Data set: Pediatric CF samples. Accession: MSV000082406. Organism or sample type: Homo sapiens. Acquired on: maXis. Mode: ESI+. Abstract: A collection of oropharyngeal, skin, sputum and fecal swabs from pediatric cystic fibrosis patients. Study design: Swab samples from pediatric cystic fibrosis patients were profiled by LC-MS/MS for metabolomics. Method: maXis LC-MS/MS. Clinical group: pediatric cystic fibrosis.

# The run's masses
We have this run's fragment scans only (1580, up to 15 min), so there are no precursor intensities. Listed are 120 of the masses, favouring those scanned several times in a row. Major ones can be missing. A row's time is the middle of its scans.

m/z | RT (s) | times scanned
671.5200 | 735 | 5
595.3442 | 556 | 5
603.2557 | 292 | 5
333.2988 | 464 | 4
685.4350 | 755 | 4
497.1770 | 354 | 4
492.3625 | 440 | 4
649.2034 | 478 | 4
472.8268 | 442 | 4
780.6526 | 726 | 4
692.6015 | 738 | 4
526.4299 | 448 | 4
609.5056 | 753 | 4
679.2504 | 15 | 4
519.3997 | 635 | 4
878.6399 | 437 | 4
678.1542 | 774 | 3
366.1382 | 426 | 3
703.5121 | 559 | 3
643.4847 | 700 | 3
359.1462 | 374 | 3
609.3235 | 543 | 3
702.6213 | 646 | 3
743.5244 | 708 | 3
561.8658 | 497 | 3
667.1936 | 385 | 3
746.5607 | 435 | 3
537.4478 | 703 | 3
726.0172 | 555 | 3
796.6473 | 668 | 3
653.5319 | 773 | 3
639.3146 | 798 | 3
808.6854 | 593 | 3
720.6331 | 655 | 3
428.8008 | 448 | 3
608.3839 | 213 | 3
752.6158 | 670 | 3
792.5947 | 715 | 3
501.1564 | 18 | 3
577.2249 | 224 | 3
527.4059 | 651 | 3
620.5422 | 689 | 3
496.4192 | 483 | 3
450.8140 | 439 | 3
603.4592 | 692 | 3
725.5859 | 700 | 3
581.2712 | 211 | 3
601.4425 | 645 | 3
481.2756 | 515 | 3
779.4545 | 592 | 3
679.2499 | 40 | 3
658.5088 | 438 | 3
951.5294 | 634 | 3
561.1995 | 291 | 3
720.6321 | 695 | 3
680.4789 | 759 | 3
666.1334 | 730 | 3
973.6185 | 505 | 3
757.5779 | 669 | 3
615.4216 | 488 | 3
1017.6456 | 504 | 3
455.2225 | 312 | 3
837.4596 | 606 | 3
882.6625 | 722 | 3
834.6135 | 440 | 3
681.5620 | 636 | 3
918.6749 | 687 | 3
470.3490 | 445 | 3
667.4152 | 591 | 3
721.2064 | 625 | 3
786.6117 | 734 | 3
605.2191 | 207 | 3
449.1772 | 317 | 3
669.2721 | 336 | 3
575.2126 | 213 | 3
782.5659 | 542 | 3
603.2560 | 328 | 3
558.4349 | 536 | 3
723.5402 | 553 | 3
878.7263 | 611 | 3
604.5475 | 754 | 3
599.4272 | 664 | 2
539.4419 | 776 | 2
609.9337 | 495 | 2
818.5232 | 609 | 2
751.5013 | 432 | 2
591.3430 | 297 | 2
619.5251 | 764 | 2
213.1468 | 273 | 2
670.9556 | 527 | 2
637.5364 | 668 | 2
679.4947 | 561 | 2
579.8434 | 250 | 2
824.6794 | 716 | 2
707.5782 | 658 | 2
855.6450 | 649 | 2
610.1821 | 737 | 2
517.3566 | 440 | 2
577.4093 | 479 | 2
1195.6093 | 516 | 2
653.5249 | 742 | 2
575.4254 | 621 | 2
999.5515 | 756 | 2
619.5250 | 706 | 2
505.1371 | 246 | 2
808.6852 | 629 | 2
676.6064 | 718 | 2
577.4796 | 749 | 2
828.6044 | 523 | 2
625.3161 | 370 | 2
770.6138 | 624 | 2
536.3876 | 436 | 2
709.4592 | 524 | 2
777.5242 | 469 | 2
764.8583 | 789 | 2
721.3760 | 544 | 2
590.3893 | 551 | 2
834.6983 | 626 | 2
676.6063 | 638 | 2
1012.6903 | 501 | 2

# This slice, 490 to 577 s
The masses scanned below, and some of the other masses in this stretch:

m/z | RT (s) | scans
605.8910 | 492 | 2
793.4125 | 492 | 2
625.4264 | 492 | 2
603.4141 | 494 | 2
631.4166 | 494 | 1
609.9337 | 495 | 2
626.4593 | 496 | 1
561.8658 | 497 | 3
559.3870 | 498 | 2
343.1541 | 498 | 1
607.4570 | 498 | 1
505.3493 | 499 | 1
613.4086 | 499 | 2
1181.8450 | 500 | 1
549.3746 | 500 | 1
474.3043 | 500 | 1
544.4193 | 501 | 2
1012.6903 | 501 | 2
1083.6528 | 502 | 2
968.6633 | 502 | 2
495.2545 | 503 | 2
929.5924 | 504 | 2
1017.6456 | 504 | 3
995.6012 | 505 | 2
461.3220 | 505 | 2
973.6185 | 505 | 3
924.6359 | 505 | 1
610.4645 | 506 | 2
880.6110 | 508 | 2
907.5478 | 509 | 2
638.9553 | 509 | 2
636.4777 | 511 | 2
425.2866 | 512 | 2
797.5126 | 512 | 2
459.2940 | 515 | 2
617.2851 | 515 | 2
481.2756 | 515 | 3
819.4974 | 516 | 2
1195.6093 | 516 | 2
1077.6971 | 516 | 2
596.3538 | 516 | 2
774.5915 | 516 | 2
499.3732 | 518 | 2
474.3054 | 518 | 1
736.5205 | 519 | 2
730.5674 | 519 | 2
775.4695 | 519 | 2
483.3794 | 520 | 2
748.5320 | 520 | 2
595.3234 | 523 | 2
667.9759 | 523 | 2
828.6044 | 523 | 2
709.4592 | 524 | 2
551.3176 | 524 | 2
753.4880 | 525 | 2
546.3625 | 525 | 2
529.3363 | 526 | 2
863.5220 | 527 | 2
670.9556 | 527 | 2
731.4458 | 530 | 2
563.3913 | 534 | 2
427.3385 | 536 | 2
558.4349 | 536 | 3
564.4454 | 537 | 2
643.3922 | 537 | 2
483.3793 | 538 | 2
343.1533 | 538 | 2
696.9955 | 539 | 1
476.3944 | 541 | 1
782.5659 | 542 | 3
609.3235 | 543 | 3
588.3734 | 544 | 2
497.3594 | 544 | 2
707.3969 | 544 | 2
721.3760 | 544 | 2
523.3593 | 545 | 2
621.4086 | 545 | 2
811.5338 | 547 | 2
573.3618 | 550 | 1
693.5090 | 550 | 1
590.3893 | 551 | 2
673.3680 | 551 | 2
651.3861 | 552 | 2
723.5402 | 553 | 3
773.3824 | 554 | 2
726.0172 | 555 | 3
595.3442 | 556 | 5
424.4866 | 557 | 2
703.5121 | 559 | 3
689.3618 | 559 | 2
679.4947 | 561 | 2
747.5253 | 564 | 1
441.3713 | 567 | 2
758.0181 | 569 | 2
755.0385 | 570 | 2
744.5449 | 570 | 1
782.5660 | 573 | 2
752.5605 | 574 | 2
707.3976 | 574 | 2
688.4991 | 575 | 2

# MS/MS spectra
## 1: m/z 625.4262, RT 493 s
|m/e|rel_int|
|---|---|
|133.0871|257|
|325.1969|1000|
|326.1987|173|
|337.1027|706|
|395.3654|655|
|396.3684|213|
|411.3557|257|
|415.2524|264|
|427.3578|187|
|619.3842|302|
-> Tentative composition C35H61O9+. This scan alone may not settle the call.

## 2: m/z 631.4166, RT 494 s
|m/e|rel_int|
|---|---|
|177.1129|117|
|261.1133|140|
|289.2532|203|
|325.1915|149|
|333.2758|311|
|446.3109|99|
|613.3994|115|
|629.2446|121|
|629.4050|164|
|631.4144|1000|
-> Tentative composition C35H60NaO8+. Another ion of the same compound would help confirm this.

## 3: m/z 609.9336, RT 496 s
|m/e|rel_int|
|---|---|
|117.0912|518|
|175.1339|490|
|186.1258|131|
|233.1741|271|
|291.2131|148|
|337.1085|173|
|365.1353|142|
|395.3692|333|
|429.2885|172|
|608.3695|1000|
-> By mass alone: 117.0912 C6H13O2+.

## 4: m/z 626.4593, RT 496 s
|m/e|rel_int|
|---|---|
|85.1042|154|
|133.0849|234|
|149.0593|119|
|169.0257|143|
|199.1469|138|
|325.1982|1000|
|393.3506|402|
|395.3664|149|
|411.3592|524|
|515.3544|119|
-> Tentative composition C35H64NO8+. This scan alone may not settle the call.

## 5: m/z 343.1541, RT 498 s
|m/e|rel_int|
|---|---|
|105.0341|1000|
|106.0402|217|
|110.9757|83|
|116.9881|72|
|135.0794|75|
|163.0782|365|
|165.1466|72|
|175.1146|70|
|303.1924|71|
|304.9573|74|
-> Tentatively Di(propylene glycol) dibenzoate, CC(COCC(C)OC(=O)c1ccccc1)OC(=O)c1ccccc1 (C20H22O5, [M+H]+). This scan alone may not settle the call. (p = 0.53).
Chance of each structure for C20H22O5 [M+H]+:
- Di(propylene glycol) dibenzoate, CC(COCC(C)OC(=O)c1ccccc1)OC(=O)c1ccccc1 (53%)
- 3-(2-benzoyloxypropoxy)propyl benzoate, CC(COCCCOC(=O)c1ccccc1)OC(=O)c1ccccc1 (14%)
- 2-(2-benzoyloxypropoxy)propyl benzoate, CC(COC(=O)c1ccccc1)OCC(C)OC(=O)c1ccccc1 (11%)
- other (22%)
Peak assignments:
- 135.0794 C9H11O+
- 105.0341 C7H5O+

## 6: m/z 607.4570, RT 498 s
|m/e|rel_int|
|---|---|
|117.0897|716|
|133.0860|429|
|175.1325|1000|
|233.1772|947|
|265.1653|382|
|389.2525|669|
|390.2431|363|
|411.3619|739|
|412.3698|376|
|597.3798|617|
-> Tentative composition C36H63O7+. This scan alone may not settle the call.

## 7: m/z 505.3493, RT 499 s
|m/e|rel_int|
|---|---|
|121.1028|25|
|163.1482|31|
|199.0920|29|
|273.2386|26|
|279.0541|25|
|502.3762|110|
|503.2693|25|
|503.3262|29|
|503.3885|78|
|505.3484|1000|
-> Tentative composition C30H49O6+. This scan alone may not settle the call.

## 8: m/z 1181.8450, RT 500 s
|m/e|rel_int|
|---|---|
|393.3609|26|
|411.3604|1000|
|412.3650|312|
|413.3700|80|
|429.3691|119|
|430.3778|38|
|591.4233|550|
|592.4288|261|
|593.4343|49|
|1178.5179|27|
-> Ion formula C70H117O14+; adduct and structure open. Much of the strong signal is not assigned to this ion.

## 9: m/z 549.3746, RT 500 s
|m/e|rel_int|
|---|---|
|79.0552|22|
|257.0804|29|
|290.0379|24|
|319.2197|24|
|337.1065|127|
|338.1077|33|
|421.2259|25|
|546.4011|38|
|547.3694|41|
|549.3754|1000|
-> Tentative composition C30H54NaO7+. Another ion of the same compound would help confirm this.

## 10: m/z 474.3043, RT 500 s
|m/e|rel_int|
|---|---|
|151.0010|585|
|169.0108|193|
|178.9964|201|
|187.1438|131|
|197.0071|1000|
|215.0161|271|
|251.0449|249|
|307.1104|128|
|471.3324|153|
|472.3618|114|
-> Tentative composition C24H44NO8+. This scan alone may not settle the call. Much of the strong signal is not assigned to this ion.

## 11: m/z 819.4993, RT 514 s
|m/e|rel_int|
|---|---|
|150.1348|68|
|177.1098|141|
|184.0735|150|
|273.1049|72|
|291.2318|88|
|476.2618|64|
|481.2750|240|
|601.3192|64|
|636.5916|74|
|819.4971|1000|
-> No annotation.

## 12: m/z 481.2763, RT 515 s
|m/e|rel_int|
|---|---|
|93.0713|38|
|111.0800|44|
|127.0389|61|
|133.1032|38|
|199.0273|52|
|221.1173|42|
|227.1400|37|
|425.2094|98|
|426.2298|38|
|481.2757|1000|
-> Tentative composition C24H42NaO8+. Another ion of the same compound would help confirm this.

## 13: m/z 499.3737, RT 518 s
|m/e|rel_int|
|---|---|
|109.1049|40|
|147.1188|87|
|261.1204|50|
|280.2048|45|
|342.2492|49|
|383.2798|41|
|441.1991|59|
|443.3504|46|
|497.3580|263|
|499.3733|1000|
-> Tentative composition C30H52NaO4+.

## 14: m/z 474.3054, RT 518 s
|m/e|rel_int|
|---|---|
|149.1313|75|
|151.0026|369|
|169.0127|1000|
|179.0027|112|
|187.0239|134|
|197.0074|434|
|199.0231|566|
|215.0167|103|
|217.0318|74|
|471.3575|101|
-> Tentative composition C24H44NO8+. This scan alone may not settle the call. (p = 0.87).
Peak assignments:
- 199.0231 C8H7O6+
- 197.0074 C8H5O6+
- 187.0239 C7H7O6+
- 169.0127 C7H5O5+
- 149.1313 C11H17+

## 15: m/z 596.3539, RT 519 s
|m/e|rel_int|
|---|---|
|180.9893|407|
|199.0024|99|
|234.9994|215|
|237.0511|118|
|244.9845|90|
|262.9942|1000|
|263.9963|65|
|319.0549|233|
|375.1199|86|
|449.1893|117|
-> Tentative composition C28H55NO10P+. (p = 0.64).
Peak assignments:
- 262.9942 C8H8O8P+
- 244.9845 C8H6O7P+
- 237.0511 C8H14O6P+
- 234.9994 C7H8O7P+
- 180.9893 C4H6O6P+

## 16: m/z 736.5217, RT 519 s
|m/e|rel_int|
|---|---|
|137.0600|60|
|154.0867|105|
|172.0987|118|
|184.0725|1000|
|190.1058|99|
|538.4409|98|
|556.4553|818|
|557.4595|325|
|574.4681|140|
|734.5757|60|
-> Level 3: PC O-34:6 | C42H74NO7P | [M+H]+. Only the total of carbons and double bonds is known.
Peak assignments:
- 538.4409 C39H56N+
- 190.1058 C8H16NO4+
- 184.0725 C5H15NO4P+
- 154.0867 C8H12NO2+
- 137.0600 C8H9O2+

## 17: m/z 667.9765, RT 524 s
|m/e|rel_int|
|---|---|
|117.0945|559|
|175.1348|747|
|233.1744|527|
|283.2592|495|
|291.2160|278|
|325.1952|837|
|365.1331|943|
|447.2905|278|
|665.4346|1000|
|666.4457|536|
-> No confident match or formula.

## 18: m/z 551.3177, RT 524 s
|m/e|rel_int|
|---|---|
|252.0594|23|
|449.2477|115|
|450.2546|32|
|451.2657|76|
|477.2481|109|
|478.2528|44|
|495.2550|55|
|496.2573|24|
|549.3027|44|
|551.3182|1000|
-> C28H48NaO9+; most likely C28H48O9 as [M+Na]+. No structure assigned. Another ion of the same compound would help confirm this. (p = 0.82).
Peak assignments:
- 551.3182 C28H48NaO9+ (precursor)
- 495.2550 C24H40NaO9+ loss of C4H8
- 449.2477 C23H38NaO7+
- 252.0594 C10H13NaO6+•

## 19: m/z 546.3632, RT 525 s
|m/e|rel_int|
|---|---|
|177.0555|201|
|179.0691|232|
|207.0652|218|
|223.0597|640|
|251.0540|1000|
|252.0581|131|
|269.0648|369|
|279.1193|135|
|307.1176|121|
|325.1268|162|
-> Elutes with scan 18, and together they fit one molecule, C28H48O9, as [M+Na]+ there and [M+NH4]+ here. That would make the ion C28H52NO9+.
Peak assignments:
- 269.0648 C12H13O7+
- 251.0540 C12H11O6+
- 223.0597 C11H11O5+
- 207.0652 C11H11O4+
- 179.0691 C10H11O3+

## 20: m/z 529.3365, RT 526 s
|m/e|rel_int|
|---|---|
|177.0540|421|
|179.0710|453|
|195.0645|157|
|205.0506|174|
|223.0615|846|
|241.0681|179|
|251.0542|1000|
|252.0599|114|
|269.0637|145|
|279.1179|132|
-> Elutes with scan 18, and the two masses fit one molecule, C28H48O9, as [M+Na]+ there and [M+H]+ here. So this ion is probably C28H49O9+.

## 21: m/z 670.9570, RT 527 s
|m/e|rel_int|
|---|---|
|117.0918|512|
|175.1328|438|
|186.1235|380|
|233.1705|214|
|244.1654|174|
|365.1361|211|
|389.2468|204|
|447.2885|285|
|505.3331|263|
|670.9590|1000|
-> Unknown.

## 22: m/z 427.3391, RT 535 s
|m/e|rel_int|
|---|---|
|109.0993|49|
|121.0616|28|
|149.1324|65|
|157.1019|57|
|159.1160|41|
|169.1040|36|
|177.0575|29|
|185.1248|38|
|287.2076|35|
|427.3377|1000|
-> By mass alone: 159.1160 C12H15+, 149.1324 C11H17+.

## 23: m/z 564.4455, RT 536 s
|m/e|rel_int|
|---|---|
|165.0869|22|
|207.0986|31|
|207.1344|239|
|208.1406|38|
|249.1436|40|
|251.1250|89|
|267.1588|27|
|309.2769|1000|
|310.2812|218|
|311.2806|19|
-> Tentatively CCCCCCCCC=CCCCCCCCC(=O)OCCOCCOCCOCCOCCOCCO or a related isomer (C30H58O8, [M+NH4]+). (p = 0.65).
Peak assignments:
- 309.2769 C20H37O2+

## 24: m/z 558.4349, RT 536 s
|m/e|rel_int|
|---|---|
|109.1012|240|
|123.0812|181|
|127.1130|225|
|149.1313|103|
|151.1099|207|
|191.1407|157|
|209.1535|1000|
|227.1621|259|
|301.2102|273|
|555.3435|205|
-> Tentative composition C31H60NO7+. This scan alone may not settle the call.

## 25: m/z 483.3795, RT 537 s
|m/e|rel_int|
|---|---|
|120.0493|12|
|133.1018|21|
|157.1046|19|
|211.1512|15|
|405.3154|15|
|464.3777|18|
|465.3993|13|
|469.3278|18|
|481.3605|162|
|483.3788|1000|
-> Tentative composition C30H52NaO3+. This scan alone may not settle the call.

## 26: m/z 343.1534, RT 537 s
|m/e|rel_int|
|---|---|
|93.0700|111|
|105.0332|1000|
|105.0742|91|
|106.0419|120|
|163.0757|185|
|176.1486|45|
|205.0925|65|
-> Tentatively Di(propylene glycol) dibenzoate, CC(COCC(C)OC(=O)c1ccccc1)OC(=O)c1ccccc1 (C20H22O5, [M+H]+). (p = 0.56). Likely class: Benzene and substituted derivatives. This scan alone may not settle the call.
Chance of each structure for C20H22O5 [M+H]+:
- Di(propylene glycol) dibenzoate, CC(COCC(C)OC(=O)c1ccccc1)OC(=O)c1ccccc1 (56%)
- 2-(2-benzoyloxypropoxy)propyl benzoate, CC(COC(=O)c1ccccc1)OCC(C)OC(=O)c1ccccc1 (13%)
- 3-(3-benzoyloxypropoxy)propyl benzoate, O=C(OCCCOCCCOC(=O)c1ccccc1)c1ccccc1 (10%)
- 2-(1-benzoyloxypropan-2-yloxy)propyl benzoate, CC(COC(=O)c1ccccc1)OC(C)COC(=O)c1ccccc1 (5%)
- other (16%)
Peak assignments:
- 163.0757 C10H11O2+
- 106.0419 C7H6O+•
- 105.0332 C7H5O+
- 93.0700 C7H9+

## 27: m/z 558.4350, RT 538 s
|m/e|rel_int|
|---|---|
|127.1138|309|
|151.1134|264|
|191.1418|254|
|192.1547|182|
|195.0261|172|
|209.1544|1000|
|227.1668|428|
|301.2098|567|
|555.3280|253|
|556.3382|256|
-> Tentative composition C31H60NO7+. This scan alone may not settle the call. Much of the strong signal is not assigned to this ion.

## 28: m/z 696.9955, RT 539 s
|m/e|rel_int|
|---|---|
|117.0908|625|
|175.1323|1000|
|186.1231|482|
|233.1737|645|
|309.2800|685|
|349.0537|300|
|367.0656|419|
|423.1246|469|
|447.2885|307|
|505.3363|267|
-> By mass alone: 117.0908 C6H13O2+.

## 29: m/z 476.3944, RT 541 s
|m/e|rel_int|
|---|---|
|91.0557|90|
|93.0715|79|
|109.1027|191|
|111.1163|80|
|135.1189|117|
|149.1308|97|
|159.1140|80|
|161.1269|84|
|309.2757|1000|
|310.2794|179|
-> Tentative composition C26H54NO6+. Much of the strong signal is not assigned to this ion.

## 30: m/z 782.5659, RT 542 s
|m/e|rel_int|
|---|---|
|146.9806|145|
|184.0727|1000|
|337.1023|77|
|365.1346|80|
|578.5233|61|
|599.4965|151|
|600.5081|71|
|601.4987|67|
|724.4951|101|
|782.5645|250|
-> Ion formula C42H82NNaO8P+; adduct and structure open. (p = 0.97). Likely class: Glycerophospholipids.
Peak assignments:
- 782.5645 C42H82NNaO8P+ (precursor)
- 146.9806 C2H5NaO4P+

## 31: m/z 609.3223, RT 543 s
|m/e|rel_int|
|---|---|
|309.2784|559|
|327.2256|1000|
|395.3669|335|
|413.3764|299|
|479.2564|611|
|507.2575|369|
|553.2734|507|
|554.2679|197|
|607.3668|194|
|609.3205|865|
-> Unknown.

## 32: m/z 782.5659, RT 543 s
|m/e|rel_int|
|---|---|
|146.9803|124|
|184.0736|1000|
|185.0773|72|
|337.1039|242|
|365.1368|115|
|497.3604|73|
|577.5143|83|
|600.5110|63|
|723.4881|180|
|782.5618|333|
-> Likely the lipid PC 36:4 (C44H80NO8P, [M+H]+). (p = 0.74).
Peak assignments:
- 782.5618 C44H81NO8P+ (precursor)
- 577.5143 C37H69O4+
- 497.3604 C25H54O7P+
- 337.1039 C13H22O8P+
- 184.0736 C5H15NO4P+

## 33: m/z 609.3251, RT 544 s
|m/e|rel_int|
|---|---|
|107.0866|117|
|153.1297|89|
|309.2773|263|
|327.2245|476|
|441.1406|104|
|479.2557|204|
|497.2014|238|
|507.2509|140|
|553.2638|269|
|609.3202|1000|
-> Mass differences fit C4H8 to 553.2638.

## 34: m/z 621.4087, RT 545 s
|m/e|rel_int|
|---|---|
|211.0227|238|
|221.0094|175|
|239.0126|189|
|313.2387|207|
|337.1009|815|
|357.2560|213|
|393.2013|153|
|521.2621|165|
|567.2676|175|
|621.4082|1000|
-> Ranked ion formulas (unconfirmed): C34H57N2O8+, score 0.09.

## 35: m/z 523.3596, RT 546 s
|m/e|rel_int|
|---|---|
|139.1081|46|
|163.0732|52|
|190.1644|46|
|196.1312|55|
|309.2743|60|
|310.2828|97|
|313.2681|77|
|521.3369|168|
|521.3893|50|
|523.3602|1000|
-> Tentative composition C30H51O7+. This scan alone may not settle the call.

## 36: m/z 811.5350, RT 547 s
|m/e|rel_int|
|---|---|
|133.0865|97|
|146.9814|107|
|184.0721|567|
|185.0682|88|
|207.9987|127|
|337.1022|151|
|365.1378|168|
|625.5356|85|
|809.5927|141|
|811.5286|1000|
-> Unknown.

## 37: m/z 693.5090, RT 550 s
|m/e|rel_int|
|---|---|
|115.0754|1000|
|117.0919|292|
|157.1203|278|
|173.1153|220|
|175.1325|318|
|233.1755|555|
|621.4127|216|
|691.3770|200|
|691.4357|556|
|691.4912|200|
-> By mass alone: 115.0754 C6H11O2+.

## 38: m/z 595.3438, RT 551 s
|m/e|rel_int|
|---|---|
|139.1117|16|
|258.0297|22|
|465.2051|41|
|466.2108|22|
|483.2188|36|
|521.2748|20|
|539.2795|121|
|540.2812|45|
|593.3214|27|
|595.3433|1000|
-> Mass differences fit C4H8 to 539.2795. By mass alone: 139.1117 C9H15O+.

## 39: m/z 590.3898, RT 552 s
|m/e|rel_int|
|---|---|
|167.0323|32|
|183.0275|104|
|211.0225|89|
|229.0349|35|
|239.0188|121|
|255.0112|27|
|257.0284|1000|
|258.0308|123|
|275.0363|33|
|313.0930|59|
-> Tentative composition C30H56NO10+. (p = 0.69).
Peak assignments:
- 257.0284 C10H9O8+
- 239.0188 C10H7O7+
- 211.0225 C9H7O6+
- 183.0275 C8H7O5+

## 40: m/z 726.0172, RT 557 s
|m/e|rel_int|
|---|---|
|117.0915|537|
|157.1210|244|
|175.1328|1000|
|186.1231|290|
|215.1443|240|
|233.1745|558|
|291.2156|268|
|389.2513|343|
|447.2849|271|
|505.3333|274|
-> By mass alone: 117.0915 C6H13O2+.

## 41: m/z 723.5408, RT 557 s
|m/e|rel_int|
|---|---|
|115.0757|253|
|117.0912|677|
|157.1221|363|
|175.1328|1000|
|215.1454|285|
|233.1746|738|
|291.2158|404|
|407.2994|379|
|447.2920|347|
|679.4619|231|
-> By mass alone: 157.1221 C9H17O2+, 117.0912 C6H13O2+, 115.0757 C6H11O2+.

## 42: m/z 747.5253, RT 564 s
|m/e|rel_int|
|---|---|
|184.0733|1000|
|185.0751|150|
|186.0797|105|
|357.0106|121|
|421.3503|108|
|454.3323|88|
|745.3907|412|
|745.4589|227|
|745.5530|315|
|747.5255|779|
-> A weak lead: PS O-33:3, C39H72NO9P, [M+NH4]+.

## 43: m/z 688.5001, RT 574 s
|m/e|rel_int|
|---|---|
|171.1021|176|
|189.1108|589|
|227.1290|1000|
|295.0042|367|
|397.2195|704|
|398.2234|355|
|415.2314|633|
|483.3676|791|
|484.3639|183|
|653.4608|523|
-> Ion formula C37H70NO10+; adduct and structure open. (p = 0.96). Likely class: Glycerolipids.
Peak assignments:
- 653.4608 C37H65O9+ loss of H2O + NH3
- 484.3639 C27H50NO6+
- 483.3676 C28H51O6+
- 415.2314 C21H35O8+
- 227.1290 C15H17NO+•
- 189.1108 C9H17O4+
- 171.1021 C9H15O3+

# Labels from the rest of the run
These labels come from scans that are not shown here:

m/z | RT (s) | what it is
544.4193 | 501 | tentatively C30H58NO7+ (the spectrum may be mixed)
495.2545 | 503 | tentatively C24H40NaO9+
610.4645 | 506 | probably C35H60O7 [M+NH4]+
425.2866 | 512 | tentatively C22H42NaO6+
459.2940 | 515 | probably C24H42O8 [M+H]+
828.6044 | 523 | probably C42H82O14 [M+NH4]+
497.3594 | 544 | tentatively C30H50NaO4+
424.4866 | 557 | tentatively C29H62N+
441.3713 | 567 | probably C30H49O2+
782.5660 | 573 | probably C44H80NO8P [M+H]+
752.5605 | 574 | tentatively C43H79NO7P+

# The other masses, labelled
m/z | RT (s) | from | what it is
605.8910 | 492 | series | likely an ethoxylated polymer, one of a series 44.026 Da apart in neutral mass
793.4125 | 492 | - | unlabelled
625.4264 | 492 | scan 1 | tentatively C35H61O9+
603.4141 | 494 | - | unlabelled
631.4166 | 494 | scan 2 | tentatively C35H60NaO8+
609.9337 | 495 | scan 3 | unlabelled
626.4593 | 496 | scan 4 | tentatively C35H64NO8+
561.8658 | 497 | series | likely an ethoxylated polymer, one of a series 44.026 Da apart in neutral mass
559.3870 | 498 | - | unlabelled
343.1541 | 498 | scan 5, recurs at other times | tentatively Di(propylene glycol) dibenzoate, C20H22O5 [M+H]+, usually a lab contaminant (perhaps background, or a peak's tail)
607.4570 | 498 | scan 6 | tentatively C36H63O7+
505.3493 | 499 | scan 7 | tentatively C30H49O6+
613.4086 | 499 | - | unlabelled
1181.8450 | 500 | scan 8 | probably C70H117O14+ (the spectrum may be mixed)
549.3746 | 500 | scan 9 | tentatively C30H54NaO7+
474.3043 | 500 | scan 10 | tentatively C24H44NO8+ (the spectrum may be mixed)
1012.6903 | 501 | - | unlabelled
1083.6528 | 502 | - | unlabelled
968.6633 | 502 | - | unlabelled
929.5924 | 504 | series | likely an ethoxylated polymer, one of a series 44.026 Da apart in neutral mass
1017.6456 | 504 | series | likely an ethoxylated polymer, one of a series 44.026 Da apart in neutral mass
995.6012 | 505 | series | likely an ethoxylated polymer, one of a series 44.026 Da apart in neutral mass
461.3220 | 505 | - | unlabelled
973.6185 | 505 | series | likely an ethoxylated polymer, one of a series 44.026 Da apart in neutral mass
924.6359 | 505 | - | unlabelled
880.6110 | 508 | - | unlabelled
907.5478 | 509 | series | likely an ethoxylated polymer, one of a series 44.026 Da apart in neutral mass
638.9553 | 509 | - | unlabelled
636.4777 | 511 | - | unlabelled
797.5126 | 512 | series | likely an ethoxylated polymer, one of a series 44.026 Da apart in neutral mass
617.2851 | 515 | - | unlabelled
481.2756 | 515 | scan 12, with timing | probably [M+Na]+ of the molecule that gives 459.2940 (C24H42O8)
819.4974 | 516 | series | likely an ethoxylated polymer, one of a series 44.026 Da apart in neutral mass
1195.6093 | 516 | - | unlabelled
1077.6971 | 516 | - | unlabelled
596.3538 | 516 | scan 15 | tentatively C28H55NO10P+
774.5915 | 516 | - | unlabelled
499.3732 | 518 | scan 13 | tentatively C30H52NaO4+
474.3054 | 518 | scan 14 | tentatively C24H44NO8+
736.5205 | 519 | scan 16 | PC O-34:6, C42H74NO7P [M+H]+
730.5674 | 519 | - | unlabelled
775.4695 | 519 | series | likely an ethoxylated polymer, one of a series 44.026 Da apart in neutral mass
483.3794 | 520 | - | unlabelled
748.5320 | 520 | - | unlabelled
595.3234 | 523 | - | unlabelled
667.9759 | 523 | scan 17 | unlabelled
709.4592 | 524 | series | likely an ethoxylated polymer, one of a series 44.026 Da apart in neutral mass
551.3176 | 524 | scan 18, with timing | probably [M+Na]+ of the molecule that gives 546.3625 (C28H48O9)
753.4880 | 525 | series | likely an ethoxylated polymer, one of a series 44.026 Da apart in neutral mass
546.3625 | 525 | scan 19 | probably C28H48O9 [M+NH4]+
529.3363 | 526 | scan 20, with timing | probably [M+H]+ of the molecule that gives 546.3625 (C28H48O9)
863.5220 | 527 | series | likely an ethoxylated polymer, one of a series 44.026 Da apart in neutral mass
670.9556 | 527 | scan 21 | unlabelled
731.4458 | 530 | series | likely an ethoxylated polymer, one of a series 44.026 Da apart in neutral mass
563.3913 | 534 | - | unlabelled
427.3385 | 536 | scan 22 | unlabelled
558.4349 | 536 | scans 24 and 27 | tentatively C31H60NO7+
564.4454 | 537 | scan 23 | tentatively CCCCCCCCC=CCCCCCCCC(=O)OCCOCCOCCOCCOCCOCCO or an isomer, C30H58O8 [M+NH4]+, usually a lab contaminant
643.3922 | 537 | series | likely an ethoxylated polymer, one of a series 44.026 Da apart in neutral mass
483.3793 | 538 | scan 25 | tentatively C30H52NaO3+
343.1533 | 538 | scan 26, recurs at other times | tentatively Di(propylene glycol) dibenzoate, C20H22O5 [M+H]+, usually a lab contaminant (perhaps background, or a peak's tail)
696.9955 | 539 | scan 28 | unlabelled
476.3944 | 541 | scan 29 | tentatively C26H54NO6+ (the spectrum may be mixed)
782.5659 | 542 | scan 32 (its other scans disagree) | likely PC 36:4, C44H80NO8P [M+H]+
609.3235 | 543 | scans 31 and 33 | unlabelled
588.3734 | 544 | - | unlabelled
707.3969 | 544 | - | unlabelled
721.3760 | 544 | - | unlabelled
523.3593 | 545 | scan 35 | tentatively C30H51O7+
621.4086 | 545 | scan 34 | unlabelled
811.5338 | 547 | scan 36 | unlabelled
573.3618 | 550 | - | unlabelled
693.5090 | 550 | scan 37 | unlabelled
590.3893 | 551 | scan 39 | tentatively C30H56NO10+
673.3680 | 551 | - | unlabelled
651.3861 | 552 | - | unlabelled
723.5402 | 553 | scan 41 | unlabelled
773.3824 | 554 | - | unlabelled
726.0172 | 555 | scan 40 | unlabelled
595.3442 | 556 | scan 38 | unlabelled
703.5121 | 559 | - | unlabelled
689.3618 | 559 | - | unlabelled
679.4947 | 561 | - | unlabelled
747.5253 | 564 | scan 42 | tentatively PS O-33:3, C39H72NO9P [M+NH4]+
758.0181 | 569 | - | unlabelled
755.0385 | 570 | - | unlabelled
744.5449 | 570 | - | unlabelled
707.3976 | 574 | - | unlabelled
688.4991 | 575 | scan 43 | C37H70NO10+

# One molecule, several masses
- At 515 s, 2 masses probably come from one molecule, C24H42O8: 459.2940 [M+H]+ and 481.2756 [M+Na]+.
- At 525 s, 3 masses probably come from one molecule, C28H48O9: 546.3625 [M+NH4]+, 529.3363 [M+H]+ and 551.3176 [M+Na]+.